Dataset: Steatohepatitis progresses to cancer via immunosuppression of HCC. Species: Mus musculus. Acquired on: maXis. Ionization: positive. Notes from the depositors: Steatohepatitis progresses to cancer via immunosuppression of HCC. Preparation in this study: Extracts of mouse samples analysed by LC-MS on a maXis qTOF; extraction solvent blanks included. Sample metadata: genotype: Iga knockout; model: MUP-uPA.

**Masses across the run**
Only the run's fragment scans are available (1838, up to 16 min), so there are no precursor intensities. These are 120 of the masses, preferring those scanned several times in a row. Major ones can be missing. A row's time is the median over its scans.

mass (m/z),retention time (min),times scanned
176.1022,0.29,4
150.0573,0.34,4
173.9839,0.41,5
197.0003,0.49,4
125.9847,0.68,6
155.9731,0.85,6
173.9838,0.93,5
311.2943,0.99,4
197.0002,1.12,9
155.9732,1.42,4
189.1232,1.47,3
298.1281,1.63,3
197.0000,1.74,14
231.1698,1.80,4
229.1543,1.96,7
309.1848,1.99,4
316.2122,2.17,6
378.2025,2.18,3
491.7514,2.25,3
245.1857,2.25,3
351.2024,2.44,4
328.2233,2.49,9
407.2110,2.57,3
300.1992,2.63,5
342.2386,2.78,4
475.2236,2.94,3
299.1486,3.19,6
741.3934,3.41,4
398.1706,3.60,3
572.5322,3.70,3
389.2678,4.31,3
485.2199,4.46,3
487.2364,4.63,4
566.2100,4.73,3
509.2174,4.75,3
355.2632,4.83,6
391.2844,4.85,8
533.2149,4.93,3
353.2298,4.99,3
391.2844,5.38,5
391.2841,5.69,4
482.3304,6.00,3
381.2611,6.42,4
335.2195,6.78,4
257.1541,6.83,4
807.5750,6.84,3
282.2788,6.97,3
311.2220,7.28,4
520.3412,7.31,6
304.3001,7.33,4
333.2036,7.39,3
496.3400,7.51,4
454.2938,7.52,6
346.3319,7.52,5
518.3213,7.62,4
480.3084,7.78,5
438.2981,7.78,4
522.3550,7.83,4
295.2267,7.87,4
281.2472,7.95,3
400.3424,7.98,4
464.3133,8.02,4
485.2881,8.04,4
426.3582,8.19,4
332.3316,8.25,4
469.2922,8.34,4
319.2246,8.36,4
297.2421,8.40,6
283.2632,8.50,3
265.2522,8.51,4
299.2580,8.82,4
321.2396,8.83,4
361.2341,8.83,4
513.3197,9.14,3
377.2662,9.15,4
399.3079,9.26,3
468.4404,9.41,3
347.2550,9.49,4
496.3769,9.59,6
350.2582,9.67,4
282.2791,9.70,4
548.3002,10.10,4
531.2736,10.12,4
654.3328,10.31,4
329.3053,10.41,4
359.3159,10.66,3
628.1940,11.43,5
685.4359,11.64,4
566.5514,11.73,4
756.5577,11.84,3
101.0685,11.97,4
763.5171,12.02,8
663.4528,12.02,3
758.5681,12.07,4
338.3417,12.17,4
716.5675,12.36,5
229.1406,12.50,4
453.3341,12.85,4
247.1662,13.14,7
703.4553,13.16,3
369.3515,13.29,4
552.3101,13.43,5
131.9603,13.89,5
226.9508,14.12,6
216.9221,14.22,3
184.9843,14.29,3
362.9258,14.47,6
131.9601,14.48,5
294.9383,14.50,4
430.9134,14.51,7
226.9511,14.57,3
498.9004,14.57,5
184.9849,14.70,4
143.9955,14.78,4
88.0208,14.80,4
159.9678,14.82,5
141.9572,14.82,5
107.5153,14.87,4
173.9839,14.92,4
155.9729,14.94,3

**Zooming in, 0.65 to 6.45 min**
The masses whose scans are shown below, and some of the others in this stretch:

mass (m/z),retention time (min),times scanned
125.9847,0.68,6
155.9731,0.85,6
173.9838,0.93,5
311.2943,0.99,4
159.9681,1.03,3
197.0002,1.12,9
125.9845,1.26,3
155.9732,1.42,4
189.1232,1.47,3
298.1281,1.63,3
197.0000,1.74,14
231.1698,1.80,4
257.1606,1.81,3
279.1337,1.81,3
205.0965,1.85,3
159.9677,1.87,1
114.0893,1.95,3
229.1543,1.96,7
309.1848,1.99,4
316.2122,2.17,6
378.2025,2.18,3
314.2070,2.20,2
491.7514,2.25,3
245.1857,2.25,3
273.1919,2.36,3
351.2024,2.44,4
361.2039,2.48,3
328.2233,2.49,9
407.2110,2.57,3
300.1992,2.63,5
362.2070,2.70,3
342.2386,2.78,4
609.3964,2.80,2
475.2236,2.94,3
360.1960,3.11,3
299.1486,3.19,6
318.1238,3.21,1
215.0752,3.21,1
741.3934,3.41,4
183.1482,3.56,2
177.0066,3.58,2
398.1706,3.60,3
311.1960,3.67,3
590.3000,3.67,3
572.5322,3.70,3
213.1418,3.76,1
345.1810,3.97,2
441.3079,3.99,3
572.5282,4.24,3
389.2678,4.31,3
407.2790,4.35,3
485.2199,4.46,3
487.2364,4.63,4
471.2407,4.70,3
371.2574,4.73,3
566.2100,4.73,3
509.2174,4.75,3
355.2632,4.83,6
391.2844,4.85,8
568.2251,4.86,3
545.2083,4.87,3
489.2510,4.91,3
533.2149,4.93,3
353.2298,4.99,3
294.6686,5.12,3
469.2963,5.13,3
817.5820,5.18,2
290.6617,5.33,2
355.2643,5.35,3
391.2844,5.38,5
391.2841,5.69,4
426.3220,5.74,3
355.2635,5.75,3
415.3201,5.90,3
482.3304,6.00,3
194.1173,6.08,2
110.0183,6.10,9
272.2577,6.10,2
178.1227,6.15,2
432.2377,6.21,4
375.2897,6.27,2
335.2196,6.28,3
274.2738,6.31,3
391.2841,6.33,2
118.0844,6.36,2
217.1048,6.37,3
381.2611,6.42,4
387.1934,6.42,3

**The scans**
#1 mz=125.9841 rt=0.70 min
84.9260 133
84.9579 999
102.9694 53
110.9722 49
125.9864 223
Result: Likely inorganic or metal-containing ion. Estimated probability 0.80.

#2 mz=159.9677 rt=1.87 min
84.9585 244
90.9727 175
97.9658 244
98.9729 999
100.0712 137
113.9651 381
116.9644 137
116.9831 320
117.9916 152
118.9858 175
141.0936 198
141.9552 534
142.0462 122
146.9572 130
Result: Likely inorganic or metal-containing ion. Estimated probability 0.65.

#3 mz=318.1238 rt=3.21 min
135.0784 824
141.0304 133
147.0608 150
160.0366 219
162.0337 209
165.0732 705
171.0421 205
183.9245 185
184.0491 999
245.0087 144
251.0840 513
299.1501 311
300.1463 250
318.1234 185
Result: Not annotated.

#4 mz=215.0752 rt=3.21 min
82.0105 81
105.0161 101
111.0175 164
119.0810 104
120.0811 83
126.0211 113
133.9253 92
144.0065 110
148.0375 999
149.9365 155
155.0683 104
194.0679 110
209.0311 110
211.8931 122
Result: Small ions: 119.0810 C4H11N2O2+, 111.0175 C4H3N2O2+.

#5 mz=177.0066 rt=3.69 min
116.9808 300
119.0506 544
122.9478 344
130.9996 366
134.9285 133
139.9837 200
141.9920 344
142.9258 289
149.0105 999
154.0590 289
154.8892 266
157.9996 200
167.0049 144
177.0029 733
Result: Mass differences fit CO to 149.0105, CH2O2 to 130.9996.

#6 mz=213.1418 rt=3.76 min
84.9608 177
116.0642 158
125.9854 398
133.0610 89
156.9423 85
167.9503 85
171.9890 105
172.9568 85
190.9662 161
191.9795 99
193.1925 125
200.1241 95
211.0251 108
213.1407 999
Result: Not annotated.

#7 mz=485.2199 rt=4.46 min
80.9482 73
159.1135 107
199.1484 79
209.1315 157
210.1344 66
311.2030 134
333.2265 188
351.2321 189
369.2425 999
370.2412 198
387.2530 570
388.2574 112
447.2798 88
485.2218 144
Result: Ion formula C24H37O8S+; adduct and structure open. Estimated probability 0.99.
Peak assignments:
- 209.1315 = C16H17+
- 333.2265 = C17H33O6+
- 351.2321 = C21H35O2S+
- 369.2425 = C21H37O3S+
- 387.2530 = C24H35O4+ (H2O4S lost)
- 485.2218 = C24H37O8S+ precursor

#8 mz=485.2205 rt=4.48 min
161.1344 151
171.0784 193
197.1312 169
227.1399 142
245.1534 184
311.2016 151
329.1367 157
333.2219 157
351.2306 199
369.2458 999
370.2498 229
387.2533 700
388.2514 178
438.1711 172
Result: Ion formula C24H37O8S+; adduct and structure open. Estimated probability 0.91.
Peak assignments:
- 161.1344 = C9H21S+
- 197.1312 = C15H17+
- 245.1534 = C16H21O2+
- 311.2016 = C18H31O2S+
- 333.2219 = C21H33OS+
- 369.2458 = C21H37O3S+
- 387.2533 = C24H35O4+ (H2O4S lost)
- 438.1711 = C22H30O7S+•

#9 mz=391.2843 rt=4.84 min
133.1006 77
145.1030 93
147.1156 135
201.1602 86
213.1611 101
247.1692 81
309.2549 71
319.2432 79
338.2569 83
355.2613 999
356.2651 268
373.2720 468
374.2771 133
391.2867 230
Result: Ion formula C24H39O4+; adduct and structure open. Estimated probability 1.00.
Peak assignments:
- 133.1006 = C10H13+
- 147.1156 = C11H15+
- 247.1692 = C16H23O2+
- 309.2549 = C23H33+
- 355.2613 = C24H35O2+ (2 H2O lost)
- 373.2720 = C24H37O3+ (H2O lost)
- 391.2867 = C24H39O4+ precursor

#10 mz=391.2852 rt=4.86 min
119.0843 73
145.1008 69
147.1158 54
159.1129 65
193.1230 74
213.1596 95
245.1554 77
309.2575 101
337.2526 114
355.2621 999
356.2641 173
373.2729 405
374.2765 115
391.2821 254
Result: Ion formula C24H39O4+; adduct and structure open. Estimated probability 1.00.
Peak assignments:
- 119.0843 = C9H11+
- 145.1008 = C11H13+
- 147.1158 = C11H15+
- 309.2575 = C23H33+
- 337.2526 = C24H33O+ (3 H2O lost)
- 355.2621 = C24H35O2+ (2 H2O lost)
- 373.2729 = C24H37O3+ (H2O lost)
- 391.2821 = C24H39O4+ precursor

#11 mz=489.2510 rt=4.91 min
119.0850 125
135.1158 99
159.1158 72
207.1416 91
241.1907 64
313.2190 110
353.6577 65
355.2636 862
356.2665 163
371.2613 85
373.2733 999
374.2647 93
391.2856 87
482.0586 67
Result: Ion C24H41O8S+, likely [M+H]+ of C24H40O8S; structure open. Estimated probability 0.90.
Peak assignments:
- 119.0850 = C9H11+
- 135.1158 = C10H15+
- 159.1158 = C12H15+
- 313.2190 = C18H33O2S+
- 355.2636 = C21H39O2S+
- 371.2613 = C21H39O3S+
- 373.2733 = C21H41O3S+

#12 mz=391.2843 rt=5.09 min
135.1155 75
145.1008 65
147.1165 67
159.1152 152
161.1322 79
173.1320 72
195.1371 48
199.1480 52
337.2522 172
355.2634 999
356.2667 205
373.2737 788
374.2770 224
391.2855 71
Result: Ion formula C24H39O4+; adduct and structure open. Estimated probability 1.00.
Peak assignments:
- 135.1155 = C10H15+
- 145.1008 = C11H13+
- 147.1165 = C11H15+
- 159.1152 = C12H15+
- 161.1322 = C12H17+
- 173.1320 = C13H17+
- 195.1371 = C12H19O2+
- 199.1480 = C15H19+
- 337.2522 = C24H33O+ (3 H2O lost)
- 355.2634 = C24H35O2+ (2 H2O lost)
- 373.2737 = C24H37O3+ (H2O lost)
- 391.2855 = C24H39O4+ precursor

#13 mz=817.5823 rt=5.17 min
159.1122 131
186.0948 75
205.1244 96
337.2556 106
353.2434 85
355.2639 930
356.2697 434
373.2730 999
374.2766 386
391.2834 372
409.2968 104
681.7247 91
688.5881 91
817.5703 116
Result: Ion formula C48H81O10+; adduct and structure open. Estimated probability 0.98.
Peak assignments:
- 337.2556 = C17H37O6+
- 373.2730 = C24H37O3+
- 391.2834 = C24H39O4+
- 817.5703 = C48H81O10+ precursor

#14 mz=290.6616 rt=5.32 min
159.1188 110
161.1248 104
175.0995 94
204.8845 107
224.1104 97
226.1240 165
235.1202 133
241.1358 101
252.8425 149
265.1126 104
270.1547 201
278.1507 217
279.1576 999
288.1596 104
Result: Unassigned.

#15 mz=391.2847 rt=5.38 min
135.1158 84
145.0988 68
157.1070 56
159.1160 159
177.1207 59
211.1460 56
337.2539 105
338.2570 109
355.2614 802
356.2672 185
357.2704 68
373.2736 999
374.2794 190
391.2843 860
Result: Ion formula C24H39O4+; adduct and structure open. Estimated probability 1.00.
Peak assignments:
- 135.1158 = C10H15+
- 159.1160 = C12H15+
- 211.1460 = C16H19+
- 338.2570 = C24H34O+•
- 355.2614 = C24H35O2+ (2 H2O lost)
- 373.2736 = C24H37O3+ (H2O lost)
- 391.2843 = C24H39O4+ precursor

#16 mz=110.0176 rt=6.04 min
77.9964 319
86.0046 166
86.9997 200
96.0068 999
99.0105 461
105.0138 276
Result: Probably not a sample metabolite as such: magnesium adduct ion, MgC2H7O2Na+. Estimated probability 0.81.

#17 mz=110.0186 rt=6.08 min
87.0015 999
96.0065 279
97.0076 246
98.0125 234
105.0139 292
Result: Likely inorganic or metal-containing ion. This scan alone may not settle the call. Estimated probability 0.80.

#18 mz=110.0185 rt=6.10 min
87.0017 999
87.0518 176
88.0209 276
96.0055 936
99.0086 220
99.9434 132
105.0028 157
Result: Likely inorganic or metal-containing ion. Estimated probability 0.81.

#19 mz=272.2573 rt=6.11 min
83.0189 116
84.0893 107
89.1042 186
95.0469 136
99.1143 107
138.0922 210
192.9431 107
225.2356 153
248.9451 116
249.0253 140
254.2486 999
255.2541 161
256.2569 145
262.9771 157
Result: Best ion formula, uncertain: C16H34NO2+.

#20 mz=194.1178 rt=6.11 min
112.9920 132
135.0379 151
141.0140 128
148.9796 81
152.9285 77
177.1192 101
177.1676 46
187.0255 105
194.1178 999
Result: Best ion formula, uncertain: C11H16NO2+.

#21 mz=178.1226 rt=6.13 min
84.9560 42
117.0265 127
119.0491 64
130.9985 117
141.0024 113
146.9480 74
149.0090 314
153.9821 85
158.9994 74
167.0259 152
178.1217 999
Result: Ion formula C11H16NO+; adduct and structure open. This scan alone may not settle the call.

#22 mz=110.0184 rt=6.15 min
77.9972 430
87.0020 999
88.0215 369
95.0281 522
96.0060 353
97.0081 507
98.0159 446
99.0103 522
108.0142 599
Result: Likely inorganic or metal-containing ion. This scan alone may not settle the call. Estimated probability 0.80.

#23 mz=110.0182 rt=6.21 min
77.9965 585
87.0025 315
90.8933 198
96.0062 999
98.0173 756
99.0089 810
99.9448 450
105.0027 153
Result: Likely inorganic or metal-containing ion. Estimated probability 0.81.

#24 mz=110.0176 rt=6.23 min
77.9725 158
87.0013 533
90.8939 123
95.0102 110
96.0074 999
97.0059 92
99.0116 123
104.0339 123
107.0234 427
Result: No annotation.

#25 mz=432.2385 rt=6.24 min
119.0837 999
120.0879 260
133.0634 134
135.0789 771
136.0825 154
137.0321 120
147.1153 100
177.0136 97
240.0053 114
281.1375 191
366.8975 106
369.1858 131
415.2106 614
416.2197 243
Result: Best ion formula, uncertain: C24H34NO6+. Estimated probability 0.88.
Peak assignments:
- 133.0634 = C9H9O+
- 135.0789 = C9H11O+
- 147.1153 = C11H15+
- 281.1375 = C15H21O5+
- 415.2106 = C24H31O6+ (NH3 lost)
- 416.2197 = C24H32O6+•

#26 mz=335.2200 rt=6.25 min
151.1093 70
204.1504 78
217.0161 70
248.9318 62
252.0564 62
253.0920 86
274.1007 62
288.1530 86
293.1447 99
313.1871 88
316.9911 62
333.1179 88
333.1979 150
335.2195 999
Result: Best ion formula, uncertain: C20H31O4+. This scan alone may not settle the call.

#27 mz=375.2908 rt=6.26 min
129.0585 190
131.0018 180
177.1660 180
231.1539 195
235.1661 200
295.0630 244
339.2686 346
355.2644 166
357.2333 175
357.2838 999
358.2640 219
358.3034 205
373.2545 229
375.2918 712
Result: Mass differences fit NH3 to 358.2640, 2 H2O to 339.2686.

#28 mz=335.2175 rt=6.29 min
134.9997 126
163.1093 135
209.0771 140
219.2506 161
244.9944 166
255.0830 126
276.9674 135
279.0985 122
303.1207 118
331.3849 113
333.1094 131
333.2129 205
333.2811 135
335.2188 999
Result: Best ion formula, uncertain: C18H32NaO4+. This scan alone may not settle the call. Much of the strong signal is not assigned to this ion.

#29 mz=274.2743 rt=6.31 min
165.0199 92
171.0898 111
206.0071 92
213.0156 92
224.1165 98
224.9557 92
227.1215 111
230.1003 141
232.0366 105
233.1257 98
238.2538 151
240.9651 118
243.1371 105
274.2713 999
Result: Best ion formula, uncertain: C16H36NO2+.

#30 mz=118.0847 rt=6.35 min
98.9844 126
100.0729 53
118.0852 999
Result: Best ion formula, uncertain: C5H12NO2+.

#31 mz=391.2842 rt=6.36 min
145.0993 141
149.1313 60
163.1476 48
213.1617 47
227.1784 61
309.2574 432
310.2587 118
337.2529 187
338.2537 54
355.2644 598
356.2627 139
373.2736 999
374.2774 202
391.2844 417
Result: [M+H]+ of C24H38O4; best candidate, uncertain: 12-Ketolithocholic acid, CC(CCC(=O)O)C1CCC2C3CCC4CC(O)CCC4(C)C3CC(=O)C12C. Estimated probability 0.52.
Candidates for C24H38O4 [M+H]+, with the chance of each:
- 12-Ketolithocholic acid, CC(CCC(=O)O)C1CCC2C3CCC4CC(O)CCC4(C)C3CC(=O)C12C 0.52
- CC(CCC(=O)O)C1CCC2C3CCC4CCCCC4(C)C3C(=O)C(O)C12C 0.07
- 3beta-Hydroxy-11-oxo-5beta-cholan-24-oic Acid, CC(CCC(=O)O)C1CCC2C3CCC4CC(O)CCC4(C)C3C(=O)CC12C 0.04
- 3a,7k-chenodeoxy-cholic-acid, CC(CCC(=O)O)C1CCC2C3C(=O)CC4CC(O)CCC4(C)C3CCC12C 0.04
- 7beta-Hydroxy-12-oxo-5beta-cholan-24-oic Acid, CC(CCC(=O)O)C1CCC2C3C(O)CC4CCCCC4(C)C3CC(=O)C12C 0.04
- none of these 0.29
Peak assignments:
- 149.1313 = C11H17+
- 163.1476 = C12H19+
- 213.1617 = C16H21+
- 227.1784 = C17H23+
- 309.2574 = C23H33+
- 337.2529 = C24H33O+ (3 H2O lost)
- 373.2736 = C24H37O3+ (H2O lost)
- 391.2844 = C24H39O4+ precursor

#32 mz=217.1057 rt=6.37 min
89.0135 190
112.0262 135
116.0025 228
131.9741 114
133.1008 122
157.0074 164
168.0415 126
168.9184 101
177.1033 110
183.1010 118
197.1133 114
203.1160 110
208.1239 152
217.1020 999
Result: Small ions: 133.1008 C10H13+.

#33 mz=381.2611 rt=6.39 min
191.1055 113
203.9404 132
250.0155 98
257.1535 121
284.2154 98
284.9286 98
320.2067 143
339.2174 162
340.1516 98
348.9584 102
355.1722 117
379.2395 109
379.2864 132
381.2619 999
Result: Best ion formula, uncertain: C22H37O5+. This scan alone may not settle the call.

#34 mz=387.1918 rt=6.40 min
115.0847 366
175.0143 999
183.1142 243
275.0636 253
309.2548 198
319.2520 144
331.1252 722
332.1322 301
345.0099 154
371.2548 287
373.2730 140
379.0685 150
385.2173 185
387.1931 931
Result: No annotation.

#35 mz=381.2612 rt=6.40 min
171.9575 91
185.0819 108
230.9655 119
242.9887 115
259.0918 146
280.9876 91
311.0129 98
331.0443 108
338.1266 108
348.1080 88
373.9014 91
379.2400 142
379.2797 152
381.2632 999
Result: Best ion formula, uncertain: C22H37O5+. This scan alone may not settle the call.

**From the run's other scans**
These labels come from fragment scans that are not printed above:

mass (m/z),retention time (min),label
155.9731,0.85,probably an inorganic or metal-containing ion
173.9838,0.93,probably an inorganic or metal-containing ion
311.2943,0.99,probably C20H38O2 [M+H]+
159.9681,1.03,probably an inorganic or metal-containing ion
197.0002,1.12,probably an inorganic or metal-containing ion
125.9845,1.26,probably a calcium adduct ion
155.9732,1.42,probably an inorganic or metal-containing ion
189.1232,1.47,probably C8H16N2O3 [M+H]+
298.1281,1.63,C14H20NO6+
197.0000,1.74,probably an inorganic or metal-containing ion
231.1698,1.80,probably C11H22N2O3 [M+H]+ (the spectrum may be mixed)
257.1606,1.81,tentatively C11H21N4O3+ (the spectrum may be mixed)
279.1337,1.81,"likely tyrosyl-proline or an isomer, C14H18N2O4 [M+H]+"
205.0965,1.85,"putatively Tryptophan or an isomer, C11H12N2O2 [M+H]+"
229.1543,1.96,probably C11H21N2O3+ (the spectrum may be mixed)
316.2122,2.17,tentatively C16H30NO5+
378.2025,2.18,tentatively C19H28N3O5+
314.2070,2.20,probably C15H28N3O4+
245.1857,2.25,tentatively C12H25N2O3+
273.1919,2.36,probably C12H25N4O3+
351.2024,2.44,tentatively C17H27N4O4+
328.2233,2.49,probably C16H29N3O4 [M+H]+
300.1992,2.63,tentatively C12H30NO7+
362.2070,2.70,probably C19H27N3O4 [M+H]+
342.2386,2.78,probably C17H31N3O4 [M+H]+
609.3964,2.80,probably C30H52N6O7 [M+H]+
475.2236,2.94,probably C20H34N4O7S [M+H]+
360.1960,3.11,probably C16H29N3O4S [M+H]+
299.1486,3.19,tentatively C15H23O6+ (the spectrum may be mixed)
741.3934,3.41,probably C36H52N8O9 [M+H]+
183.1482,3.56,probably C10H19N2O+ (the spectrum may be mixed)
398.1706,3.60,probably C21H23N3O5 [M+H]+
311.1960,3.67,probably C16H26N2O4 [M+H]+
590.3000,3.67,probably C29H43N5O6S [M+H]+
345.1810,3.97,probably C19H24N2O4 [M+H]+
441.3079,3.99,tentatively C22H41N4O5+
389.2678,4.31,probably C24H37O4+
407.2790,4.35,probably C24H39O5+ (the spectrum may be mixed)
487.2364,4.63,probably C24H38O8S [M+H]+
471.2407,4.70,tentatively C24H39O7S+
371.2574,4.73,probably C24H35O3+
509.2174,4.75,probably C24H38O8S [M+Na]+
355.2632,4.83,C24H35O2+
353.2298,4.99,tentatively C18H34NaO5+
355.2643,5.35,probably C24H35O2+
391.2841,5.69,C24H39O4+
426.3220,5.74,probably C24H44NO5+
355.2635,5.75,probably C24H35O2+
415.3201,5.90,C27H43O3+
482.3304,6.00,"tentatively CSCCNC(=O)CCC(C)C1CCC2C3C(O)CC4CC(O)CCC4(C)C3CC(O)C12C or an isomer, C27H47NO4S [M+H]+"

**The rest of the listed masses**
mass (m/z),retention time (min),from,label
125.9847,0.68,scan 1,probably an inorganic or metal-containing ion
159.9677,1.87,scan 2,probably an inorganic or metal-containing ion
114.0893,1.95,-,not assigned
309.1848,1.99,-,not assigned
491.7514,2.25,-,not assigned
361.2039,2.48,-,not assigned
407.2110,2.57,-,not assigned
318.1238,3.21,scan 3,not assigned
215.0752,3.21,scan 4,not assigned
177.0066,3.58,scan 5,not assigned
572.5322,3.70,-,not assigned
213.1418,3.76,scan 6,not assigned
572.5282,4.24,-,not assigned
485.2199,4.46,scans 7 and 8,C24H37O8S+
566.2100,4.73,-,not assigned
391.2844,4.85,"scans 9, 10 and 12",C24H39O4+
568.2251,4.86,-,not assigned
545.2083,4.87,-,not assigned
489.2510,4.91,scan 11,probably C24H40O8S [M+H]+
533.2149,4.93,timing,probably [M+2Na-H]+ of the molecule that gives 489.2510 (C24H40O8S)
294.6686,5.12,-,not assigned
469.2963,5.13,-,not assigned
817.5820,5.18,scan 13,C48H81O10+
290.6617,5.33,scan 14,not assigned
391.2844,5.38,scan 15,C24H39O4+
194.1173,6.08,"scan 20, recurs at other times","tentatively C11H16NO2+ (perhaps background, or a peak's tail)"
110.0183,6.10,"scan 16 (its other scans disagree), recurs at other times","probably a magnesium adduct ion (perhaps background, or a peak's tail)"
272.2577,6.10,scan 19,tentatively C16H34NO2+
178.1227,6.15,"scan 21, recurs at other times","probably C11H16NO+ (perhaps background, or a peak's tail)"
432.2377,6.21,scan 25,tentatively C24H34NO6+
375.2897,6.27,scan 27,not assigned
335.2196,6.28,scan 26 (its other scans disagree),tentatively C20H31O4+
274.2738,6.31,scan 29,tentatively C16H36NO2+
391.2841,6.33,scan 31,"tentatively 12-Ketolithocholic acid, C24H38O4 [M+H]+"
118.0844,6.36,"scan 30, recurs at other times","tentatively C5H12NO2+ (perhaps background, or a peak's tail)"
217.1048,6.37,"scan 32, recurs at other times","not assigned (perhaps background, or a peak's tail)"
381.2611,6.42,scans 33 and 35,tentatively C22H37O5+
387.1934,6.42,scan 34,not assigned

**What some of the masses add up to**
- At 4.91 min, 2 masses probably come from one molecule, C24H40O8S: 489.2510 [M+H]+ and 533.2149 [M+2Na-H]+.